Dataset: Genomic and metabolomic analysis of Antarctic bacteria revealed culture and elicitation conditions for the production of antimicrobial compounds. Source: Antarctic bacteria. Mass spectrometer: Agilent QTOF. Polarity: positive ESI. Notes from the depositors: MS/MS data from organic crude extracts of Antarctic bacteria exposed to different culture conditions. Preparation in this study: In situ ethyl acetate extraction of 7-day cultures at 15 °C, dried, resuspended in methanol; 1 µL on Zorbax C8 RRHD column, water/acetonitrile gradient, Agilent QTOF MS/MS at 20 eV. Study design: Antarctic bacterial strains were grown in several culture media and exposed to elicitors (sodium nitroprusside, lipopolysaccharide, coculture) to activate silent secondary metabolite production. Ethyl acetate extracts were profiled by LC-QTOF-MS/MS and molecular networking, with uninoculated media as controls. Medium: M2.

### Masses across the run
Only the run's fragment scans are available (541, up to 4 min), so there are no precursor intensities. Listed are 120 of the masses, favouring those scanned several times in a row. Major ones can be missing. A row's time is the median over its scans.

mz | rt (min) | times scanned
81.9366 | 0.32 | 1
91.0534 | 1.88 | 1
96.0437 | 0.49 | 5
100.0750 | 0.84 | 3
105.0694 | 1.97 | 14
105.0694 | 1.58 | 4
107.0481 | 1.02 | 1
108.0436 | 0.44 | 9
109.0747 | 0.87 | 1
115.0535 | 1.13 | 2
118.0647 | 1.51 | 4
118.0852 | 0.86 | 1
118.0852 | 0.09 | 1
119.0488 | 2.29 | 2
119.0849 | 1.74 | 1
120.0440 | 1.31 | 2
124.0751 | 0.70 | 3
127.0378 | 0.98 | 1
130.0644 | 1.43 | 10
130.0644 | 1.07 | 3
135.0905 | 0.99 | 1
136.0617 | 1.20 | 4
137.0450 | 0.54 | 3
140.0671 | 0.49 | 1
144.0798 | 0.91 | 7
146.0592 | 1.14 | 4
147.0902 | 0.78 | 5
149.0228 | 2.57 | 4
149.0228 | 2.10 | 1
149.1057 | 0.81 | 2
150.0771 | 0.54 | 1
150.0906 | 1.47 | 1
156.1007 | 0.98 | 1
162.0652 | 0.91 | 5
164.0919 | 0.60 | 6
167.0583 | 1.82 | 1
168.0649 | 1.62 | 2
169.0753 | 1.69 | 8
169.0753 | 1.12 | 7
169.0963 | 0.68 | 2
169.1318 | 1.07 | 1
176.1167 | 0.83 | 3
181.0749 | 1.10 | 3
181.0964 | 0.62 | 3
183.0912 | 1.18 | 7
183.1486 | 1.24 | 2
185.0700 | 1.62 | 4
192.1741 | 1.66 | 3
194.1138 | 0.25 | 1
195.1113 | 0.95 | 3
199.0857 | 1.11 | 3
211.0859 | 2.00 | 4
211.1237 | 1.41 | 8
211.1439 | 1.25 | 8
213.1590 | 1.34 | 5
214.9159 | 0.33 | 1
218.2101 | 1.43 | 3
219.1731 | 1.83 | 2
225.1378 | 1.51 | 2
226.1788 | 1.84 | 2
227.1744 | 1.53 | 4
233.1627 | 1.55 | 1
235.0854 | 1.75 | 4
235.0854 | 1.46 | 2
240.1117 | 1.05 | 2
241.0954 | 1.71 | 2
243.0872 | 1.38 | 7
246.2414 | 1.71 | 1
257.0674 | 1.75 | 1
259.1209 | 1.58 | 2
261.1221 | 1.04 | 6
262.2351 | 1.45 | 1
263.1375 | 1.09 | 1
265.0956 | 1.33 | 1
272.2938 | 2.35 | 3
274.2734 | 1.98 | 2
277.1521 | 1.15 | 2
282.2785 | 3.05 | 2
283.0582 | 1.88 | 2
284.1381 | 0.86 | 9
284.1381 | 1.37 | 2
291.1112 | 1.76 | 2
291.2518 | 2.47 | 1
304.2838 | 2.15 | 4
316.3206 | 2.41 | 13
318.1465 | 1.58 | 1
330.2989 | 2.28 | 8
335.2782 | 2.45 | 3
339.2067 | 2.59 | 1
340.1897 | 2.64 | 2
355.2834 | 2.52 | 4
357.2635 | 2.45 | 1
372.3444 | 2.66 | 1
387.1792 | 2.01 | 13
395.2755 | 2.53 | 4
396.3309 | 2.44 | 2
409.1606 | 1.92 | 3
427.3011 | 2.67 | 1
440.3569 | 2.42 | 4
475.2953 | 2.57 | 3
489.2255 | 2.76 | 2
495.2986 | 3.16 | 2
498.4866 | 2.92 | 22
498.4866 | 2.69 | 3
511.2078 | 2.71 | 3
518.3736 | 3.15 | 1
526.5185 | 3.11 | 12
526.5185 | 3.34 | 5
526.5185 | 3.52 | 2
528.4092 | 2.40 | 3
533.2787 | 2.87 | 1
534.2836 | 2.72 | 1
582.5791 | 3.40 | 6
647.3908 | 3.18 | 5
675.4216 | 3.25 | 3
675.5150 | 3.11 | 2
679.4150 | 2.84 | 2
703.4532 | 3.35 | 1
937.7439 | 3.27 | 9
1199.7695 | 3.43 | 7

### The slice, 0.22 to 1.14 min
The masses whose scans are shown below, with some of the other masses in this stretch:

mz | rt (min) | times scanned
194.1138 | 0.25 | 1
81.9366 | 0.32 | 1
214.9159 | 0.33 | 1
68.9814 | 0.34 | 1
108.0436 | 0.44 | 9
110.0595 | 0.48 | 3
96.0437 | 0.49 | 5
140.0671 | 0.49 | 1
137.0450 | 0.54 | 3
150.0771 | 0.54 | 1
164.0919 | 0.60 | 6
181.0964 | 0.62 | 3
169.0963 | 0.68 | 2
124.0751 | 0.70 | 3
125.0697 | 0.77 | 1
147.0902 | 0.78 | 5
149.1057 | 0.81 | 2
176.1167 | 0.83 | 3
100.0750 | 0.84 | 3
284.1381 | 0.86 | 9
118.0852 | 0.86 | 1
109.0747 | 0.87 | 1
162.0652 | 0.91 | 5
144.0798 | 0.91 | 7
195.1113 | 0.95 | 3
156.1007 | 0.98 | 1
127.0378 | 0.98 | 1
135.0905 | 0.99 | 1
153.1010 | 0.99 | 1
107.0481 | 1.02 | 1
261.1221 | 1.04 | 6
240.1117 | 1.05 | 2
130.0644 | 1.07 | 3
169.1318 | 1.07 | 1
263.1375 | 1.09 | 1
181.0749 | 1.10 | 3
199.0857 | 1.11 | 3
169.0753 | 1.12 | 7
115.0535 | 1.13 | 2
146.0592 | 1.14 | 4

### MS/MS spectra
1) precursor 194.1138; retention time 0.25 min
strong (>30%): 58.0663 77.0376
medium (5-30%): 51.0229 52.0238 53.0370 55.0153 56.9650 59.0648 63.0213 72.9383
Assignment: Low-mass fragments fit 58.0663 C3H8N+. Formula: undetermined. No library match.

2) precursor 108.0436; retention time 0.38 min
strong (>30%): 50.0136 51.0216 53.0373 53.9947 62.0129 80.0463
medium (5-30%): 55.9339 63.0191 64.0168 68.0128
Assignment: Ion C6H6NO+, likely [M+H]+ of C6H5NO; structure open.
Peak formulas, by exact mass:
51.0216 C4H3+
53.0373 C4H5+
64.0168 C4H2N+
68.0128 C3H2NO+
Structure candidates for C6H5NO [M+H]+, most likely first:
5-methylidenepyridin-2-one, C=C1C=CC(=O)N=C1, p=0.05
C=CC=CC(=O)C#N (in silico), p=0.03
3-methylidenepyridin-2-one, C=C1C=CC=NC1=O, p=0.03
not listed, p=0.89

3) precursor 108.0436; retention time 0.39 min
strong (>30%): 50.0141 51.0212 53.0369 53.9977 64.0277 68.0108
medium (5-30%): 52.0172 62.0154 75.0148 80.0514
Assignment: The ion is C6H6NO+.
Peak formulas, by exact mass:
51.0212 C4H3+
52.0172 C3H2N+
53.0369 C4H5+
53.9977 C2NO+

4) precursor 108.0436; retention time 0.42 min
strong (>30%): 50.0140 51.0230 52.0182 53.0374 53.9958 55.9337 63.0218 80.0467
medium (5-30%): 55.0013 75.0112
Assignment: Ion C6H6NO+, likely [M+H]+ of C6H5NO; structure open.
Peak formulas, by exact mass:
51.0230 C4H3+
52.0182 C3H2N+
53.0374 C4H5+
53.9958 C2NO+
63.0218 C5H3+

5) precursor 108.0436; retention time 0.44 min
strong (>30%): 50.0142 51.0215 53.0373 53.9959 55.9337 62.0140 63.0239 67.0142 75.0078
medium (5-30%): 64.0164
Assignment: The ion is C6H6NO+.
Peak formulas, by exact mass:
51.0215 C4H3+
53.0373 C4H5+
53.9959 C2NO+
63.0239 C5H3+
64.0164 C4H2N+

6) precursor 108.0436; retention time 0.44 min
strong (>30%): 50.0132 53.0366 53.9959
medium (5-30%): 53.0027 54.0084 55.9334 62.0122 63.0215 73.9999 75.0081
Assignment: Ion C6H6NO+, likely [M+H]+ of C6H5NO; structure open. Much of the strong signal is not assigned to this ion.

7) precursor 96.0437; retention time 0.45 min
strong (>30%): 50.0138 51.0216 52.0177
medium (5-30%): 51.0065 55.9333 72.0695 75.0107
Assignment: Ion C5H6NO+, likely [M+H]+ of C5H5NO; structure open.
Peak formulas, by exact mass:
51.0216 C4H3+
52.0177 C3H2N+
Structure candidates for C5H5NO [M+H]+, most likely first:
2-Pyridone, O=c1cccc[nH]1, p=0.33
pyran-4-imine, N=c1ccocc1, p=0.06
4-Pyridinol, O=c1cc[nH]cc1, p=0.05
3-hydroxypyridine, Oc1cccnc1, p=0.03
not listed, p=0.53

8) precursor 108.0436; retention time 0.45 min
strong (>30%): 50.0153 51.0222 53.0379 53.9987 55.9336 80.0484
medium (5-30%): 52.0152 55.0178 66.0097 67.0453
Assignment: Ion C6H6NO+, likely [M+H]+ of C6H5NO; structure open.
Peak formulas, by exact mass:
51.0222 C4H3+
53.0379 C4H5+
53.9987 C2NO+
55.0178 C3H3O+
80.0484 C5H6N+

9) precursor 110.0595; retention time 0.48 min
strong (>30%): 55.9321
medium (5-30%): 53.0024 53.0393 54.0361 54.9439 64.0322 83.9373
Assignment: The ion is C6H8NO+. A better scan would help confirm this. Much of the strong signal is not assigned to this ion.

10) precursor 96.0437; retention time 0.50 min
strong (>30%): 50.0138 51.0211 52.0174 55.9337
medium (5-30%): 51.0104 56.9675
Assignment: The ion is C5H6NO+. A better scan would help confirm this. Much of the strong signal is not assigned to this ion.

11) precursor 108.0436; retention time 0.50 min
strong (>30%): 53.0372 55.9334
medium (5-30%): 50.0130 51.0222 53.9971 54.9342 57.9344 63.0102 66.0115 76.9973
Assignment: Ion C6H6NO+, likely [M+H]+ of C6H5NO; structure open. Much of the strong signal is not assigned to this ion.

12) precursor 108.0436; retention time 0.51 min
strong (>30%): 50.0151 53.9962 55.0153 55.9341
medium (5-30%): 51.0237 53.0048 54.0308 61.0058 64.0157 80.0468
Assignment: Ion C6H6NO+, likely [M+H]+ of C6H5NO; structure open. Much of the strong signal is not assigned to this ion.

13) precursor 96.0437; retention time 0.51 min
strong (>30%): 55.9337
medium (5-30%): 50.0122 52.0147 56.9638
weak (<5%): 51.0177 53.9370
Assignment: The ion is C5H6NO+. A better scan would help confirm this. Much of the strong signal is not assigned to this ion.

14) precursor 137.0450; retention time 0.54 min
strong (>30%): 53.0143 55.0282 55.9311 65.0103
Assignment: Ion C5H5N4O+, likely [M+H]+ of C5H4N4O; structure open.
Peak formulas, by exact mass:
53.0143 C2HN2+
55.0282 C2H3N2+
Structure candidates for C5H4N4O [M+H]+, most likely first:
Hypoxanthine, Oc1ncnc2nc[nH]c12, p=0.21
8H-purin-2-ol, Oc1ncc2c(n1)=NCN=2, p=0.18
Allopurinol, Oc1ncnc2n[nH]cc12, p=0.12
3H-[1,2,4]triazolo[1,5-c]pyrimidin-7-one, O=c1cc2nc[nH]n2cn1, p=0.07
7,9-dihydropurin-8-one, O=c1[nH]c2cncnc2[nH]1, p=0.04
not listed, p=0.38

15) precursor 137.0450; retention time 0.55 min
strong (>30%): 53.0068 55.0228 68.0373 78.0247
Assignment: The ion is C5H5N4O+. A better scan would help confirm this. Much of the strong signal is not assigned to this ion.

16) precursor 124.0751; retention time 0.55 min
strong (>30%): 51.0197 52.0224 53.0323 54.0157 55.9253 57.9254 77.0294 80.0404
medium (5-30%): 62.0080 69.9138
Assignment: The ion is C7H10NO+. Much of the strong signal is not assigned to this ion.

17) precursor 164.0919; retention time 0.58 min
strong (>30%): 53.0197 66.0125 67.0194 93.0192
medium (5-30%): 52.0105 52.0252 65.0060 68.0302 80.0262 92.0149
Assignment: The ion is C7H10N5+. A better scan would help confirm this. Much of the strong signal is not assigned to this ion.

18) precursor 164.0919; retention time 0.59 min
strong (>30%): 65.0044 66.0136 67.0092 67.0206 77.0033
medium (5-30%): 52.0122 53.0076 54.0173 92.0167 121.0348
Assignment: The ion is C7H10N5+. A better scan would help confirm this. Much of the strong signal is not assigned to this ion.

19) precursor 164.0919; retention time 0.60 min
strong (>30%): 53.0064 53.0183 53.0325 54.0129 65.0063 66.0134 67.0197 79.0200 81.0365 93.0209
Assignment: The ion is C7H10N5+. A better scan would help confirm this. Much of the strong signal is not assigned to this ion.

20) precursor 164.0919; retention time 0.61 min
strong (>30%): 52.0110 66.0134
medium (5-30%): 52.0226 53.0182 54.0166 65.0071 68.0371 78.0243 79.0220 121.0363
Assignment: Tentative composition C7H10N5+. A better scan would help confirm this. Much of the strong signal is not assigned to this ion.

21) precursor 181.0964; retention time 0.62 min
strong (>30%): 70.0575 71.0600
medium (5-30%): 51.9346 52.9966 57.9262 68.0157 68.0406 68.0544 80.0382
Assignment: Tentative composition C9H13N2O2+. A better scan would help confirm this. Much of the strong signal is not assigned to this ion.

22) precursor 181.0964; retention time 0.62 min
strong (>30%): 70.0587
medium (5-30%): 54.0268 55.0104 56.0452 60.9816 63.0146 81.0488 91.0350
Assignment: Tentative composition C9H13N2O2+. A better scan would help confirm this. Much of the strong signal is not assigned to this ion.

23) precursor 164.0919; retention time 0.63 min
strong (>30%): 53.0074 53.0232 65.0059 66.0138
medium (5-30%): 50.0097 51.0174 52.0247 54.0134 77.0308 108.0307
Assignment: The ion is C7H10N5+. A better scan would help confirm this. Much of the strong signal is not assigned to this ion.

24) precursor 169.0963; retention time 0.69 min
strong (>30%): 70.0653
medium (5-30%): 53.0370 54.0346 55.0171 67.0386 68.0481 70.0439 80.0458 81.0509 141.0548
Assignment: Ion C8H13N2O2+, likely [M+H]+ of C8H12N2O2; structure open.
Peak formulas, by exact mass:
53.0370 C4H5+
54.0346 C3H4N+
55.0171 C3H3O+
68.0481 C4H6N+
70.0653 C4H8N+

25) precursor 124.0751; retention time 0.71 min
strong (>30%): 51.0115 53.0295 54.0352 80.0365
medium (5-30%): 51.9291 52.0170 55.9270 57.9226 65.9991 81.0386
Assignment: Tentative composition C7H10NO+. A better scan would help confirm this. Much of the strong signal is not assigned to this ion.

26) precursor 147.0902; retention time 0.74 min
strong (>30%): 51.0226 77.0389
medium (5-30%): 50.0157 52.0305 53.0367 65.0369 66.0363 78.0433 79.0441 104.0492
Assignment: Tentative composition C9H11N2+.
Peak formulas, by exact mass:
51.0226 C4H3+
65.0369 C5H5+
77.0389 C6H5+
104.0492 C7H6N+

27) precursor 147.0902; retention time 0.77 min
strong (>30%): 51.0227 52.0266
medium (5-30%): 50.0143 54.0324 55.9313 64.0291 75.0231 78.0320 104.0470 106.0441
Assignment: Tentatively Dimethylbenzimidazole, Cc1cc2nc[nH]c2cc1C (C9H10N2, [M+H]+).
Peak formulas, by exact mass:
51.0227 C4H3+
54.0324 C3H4N+
78.0320 C5H4N+
Structure candidates for C9H10N2 [M+H]+, most likely first:
Dimethylbenzimidazole, Cc1cc2nc[nH]c2cc1C, p=0.50
1,3-Dimethylpyrrolo[1,2-a]pyrazine, Cc1cn2cccc2c(C)n1, p=0.06
3,4-Dimethylpyrrolo[1,2-a]pyrazine, Cc1ncc2cccn2c1C, p=0.05
not listed, p=0.39

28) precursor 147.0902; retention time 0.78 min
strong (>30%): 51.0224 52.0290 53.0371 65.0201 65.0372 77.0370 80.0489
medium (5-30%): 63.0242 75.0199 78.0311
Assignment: Tentatively Dimethylbenzimidazole, Cc1cc2nc[nH]c2cc1C (C9H10N2, [M+H]+).
Peak formulas, by exact mass:
51.0224 C4H3+
53.0371 C4H5+
63.0242 C5H3+
65.0372 C5H5+
77.0370 C6H5+
80.0489 C5H6N+
Structure candidates for C9H10N2 [M+H]+, most likely first:
Dimethylbenzimidazole, Cc1cc2nc[nH]c2cc1C, p=0.50
1,3-Dimethylpyrrolo[1,2-a]pyrazine, Cc1cn2cccc2c(C)n1, p=0.06
3,4-Dimethylpyrrolo[1,2-a]pyrazine, Cc1ncc2cccn2c1C, p=0.05
not listed, p=0.39

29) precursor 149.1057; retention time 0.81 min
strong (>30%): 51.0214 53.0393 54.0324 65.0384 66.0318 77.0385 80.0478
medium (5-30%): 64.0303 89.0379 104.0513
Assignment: Tentative composition C9H13N2+.
Peak formulas, by exact mass:
51.0214 C4H3+
53.0393 C4H5+
54.0324 C3H4N+
65.0384 C5H5+
77.0385 C6H5+
80.0478 C5H6N+
89.0379 C7H5+

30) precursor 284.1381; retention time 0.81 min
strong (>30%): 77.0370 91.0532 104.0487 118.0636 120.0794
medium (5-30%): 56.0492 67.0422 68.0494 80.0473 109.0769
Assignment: Ion C16H18N3O2+, likely [M+H]+ of C16H17N3O2; structure open.
Peak formulas, by exact mass:
56.0492 C3H6N+
68.0494 C4H6N+
77.0370 C6H5+
91.0532 C7H7+
104.0487 C7H6N+
109.0769 C6H9N2+
118.0636 C8H8N+
120.0794 C8H10N+

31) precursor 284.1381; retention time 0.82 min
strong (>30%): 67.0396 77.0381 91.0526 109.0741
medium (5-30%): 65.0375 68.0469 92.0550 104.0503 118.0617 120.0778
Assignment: Ion C16H18N3O2+, likely [M+H]+ of C16H17N3O2; structure open.
Peak formulas, by exact mass:
65.0375 C5H5+
77.0381 C6H5+
91.0526 C7H7+
104.0503 C7H6N+
109.0741 C6H9N2+
118.0617 C3H8N3O2+
120.0778 C3H10N3O2+

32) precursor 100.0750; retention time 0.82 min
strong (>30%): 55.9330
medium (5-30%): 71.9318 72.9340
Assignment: Tentative composition C5H10NO+. Much of the strong signal is not assigned to this ion.

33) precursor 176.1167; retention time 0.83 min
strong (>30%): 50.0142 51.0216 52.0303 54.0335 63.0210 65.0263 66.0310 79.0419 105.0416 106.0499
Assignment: Ion C10H14N3+, likely [M+H]+ of C10H13N3; structure open. A better scan would help confirm this.
Peak formulas, by exact mass:
51.0216 C4H3+
54.0335 C3H4N+

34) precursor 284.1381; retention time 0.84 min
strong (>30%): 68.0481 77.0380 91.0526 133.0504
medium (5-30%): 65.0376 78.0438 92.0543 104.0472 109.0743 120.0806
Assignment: Ion C16H18N3O2+, likely [M+H]+ of C16H17N3O2; structure open.
Peak formulas, by exact mass:
65.0376 C5H5+
68.0481 C4H6N+
77.0380 C6H5+
91.0526 C7H7+
109.0743 C6H9N2+
120.0806 C8H10N+

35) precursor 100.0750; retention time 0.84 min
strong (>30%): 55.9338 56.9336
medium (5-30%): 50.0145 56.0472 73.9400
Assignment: Tentative composition C5H10NO+. Much of the strong signal is not assigned to this ion.

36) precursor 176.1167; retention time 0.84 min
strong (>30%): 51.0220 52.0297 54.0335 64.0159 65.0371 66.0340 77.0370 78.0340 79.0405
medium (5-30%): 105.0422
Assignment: Ion C10H14N3+, likely [M+H]+ of C10H13N3; structure open. A better scan would help confirm this.
Peak formulas, by exact mass:
51.0220 C4H3+
54.0335 C3H4N+
65.0371 C5H5+
66.0340 C4H4N+
77.0370 C6H5+
78.0340 C5H4N+

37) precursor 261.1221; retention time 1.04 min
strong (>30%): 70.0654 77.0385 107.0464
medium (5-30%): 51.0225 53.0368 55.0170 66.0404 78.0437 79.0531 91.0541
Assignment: cyclo(tyrosyl-prolyl), O=C1NC(Cc2ccc(O)cc2)C(=O)N2CCCC12 or a close isomer (C14H16N2O3, [M+H]+). Likely class: Carboxylic acids and derivatives.
Peak formulas, by exact mass:
51.0225 C4H3+
53.0368 C4H5+
55.0170 C3H3O+
70.0654 C4H8N+
77.0385 C6H5+
79.0531 C6H7+
91.0541 C7H7+

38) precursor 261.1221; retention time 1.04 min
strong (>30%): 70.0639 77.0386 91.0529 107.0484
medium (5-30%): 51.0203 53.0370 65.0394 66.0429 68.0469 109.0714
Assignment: cyclo(tyrosyl-prolyl), O=C1NC(Cc2ccc(O)cc2)C(=O)N2CCCC12 or a close isomer (C14H16N2O3, [M+H]+). Likely class: Carboxylic acids and derivatives.
Peak formulas, by exact mass:
53.0370 C4H5+
65.0394 C5H5+
70.0639 C4H8N+
77.0386 C6H5+
91.0529 C7H7+
107.0484 C7H7O+

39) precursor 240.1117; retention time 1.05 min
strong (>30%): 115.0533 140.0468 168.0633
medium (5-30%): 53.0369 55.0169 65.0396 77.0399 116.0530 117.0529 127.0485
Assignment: The ion is C14H14N3O+. This ion alone may not settle the call.
Peak formulas, by exact mass:
53.0369 C4H5+
55.0169 C3H3O+
65.0396 C5H5+
77.0399 C6H5+
115.0533 C9H7+

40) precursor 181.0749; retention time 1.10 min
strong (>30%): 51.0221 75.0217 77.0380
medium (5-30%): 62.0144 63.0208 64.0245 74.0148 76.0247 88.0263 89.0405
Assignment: The ion is C12H9N2+.
Peak formulas, by exact mass:
51.0221 C4H3+
77.0380 C6H5+

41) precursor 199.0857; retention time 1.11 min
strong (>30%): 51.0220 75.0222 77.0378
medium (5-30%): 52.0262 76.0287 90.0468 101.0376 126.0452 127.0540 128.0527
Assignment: Ion C12H11N2O+, likely [M+H]+ of C12H10N2O; structure open.
Peak formulas, by exact mass:
51.0220 C4H3+
77.0378 C6H5+
101.0376 C8H5+
127.0540 C10H7+

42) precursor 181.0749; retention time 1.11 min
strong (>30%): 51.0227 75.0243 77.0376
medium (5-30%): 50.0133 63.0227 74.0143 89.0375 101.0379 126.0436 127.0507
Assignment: Appears at about the same time as scan 41, and together they fit one molecule, C12H10N2O, as [M+H]+ there and [M+H-H2O]+ here. The ion is then C12H9N2+.
Peak formulas, by exact mass:
51.0227 C4H3+
63.0227 C5H3+
77.0376 C6H5+
89.0375 C7H5+
101.0379 C8H5+

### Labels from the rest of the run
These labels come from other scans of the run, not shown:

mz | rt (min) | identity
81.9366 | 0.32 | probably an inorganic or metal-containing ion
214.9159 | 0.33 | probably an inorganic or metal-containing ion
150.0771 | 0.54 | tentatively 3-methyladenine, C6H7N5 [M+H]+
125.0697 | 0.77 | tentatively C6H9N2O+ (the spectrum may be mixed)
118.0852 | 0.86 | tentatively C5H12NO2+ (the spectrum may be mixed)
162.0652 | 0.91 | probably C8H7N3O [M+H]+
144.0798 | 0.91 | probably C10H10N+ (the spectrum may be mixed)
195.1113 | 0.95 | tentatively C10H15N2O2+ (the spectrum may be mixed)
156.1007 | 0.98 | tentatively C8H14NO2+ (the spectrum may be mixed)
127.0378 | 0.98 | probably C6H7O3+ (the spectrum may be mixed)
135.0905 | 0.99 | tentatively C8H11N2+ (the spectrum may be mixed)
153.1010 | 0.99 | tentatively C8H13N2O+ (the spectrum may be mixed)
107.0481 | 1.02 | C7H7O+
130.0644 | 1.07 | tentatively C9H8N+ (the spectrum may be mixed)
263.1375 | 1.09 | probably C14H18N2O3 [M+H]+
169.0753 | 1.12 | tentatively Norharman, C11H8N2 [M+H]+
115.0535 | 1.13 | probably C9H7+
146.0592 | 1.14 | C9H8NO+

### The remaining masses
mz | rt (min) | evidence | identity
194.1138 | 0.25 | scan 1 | unknown
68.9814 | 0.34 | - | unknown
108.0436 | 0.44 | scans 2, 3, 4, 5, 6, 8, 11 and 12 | probably C6H5NO [M+H]+
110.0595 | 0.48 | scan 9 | probably C6H8NO+ (the spectrum may be mixed)
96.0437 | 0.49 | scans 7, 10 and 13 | probably C5H5NO [M+H]+
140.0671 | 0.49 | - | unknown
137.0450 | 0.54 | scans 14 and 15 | probably C5H4N4O [M+H]+
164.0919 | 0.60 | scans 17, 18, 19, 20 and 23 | probably C7H10N5+ (the spectrum may be mixed)
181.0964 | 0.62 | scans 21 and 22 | tentatively C9H13N2O2+ (the spectrum may be mixed)
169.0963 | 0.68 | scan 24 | probably C8H12N2O2 [M+H]+
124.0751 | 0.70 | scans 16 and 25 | probably C7H10NO+ (the spectrum may be mixed)
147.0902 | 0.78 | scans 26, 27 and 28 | tentatively Dimethylbenzimidazole, C9H10N2 [M+H]+
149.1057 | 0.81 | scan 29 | tentatively C9H13N2+
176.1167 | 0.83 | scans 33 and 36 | probably C10H13N3 [M+H]+
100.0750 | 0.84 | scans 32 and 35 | tentatively C5H10NO+ (the spectrum may be mixed)
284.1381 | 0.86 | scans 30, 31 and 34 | probably C16H17N3O2 [M+H]+
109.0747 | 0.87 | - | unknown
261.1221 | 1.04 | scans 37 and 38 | cyclo(tyrosyl-prolyl) or an isomer, C14H16N2O3 [M+H]+
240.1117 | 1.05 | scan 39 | probably C14H14N3O+
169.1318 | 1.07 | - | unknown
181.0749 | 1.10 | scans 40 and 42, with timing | probably [M+H-H2O]+ of the molecule that gives 199.0857 (C12H10N2O)
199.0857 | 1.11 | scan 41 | probably C12H10N2O [M+H]+

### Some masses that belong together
- At 1.11 min, 2 masses probably come from one molecule, C12H10N2O: 199.0857 [M+H]+ and 181.0749 [M+H-H2O]+.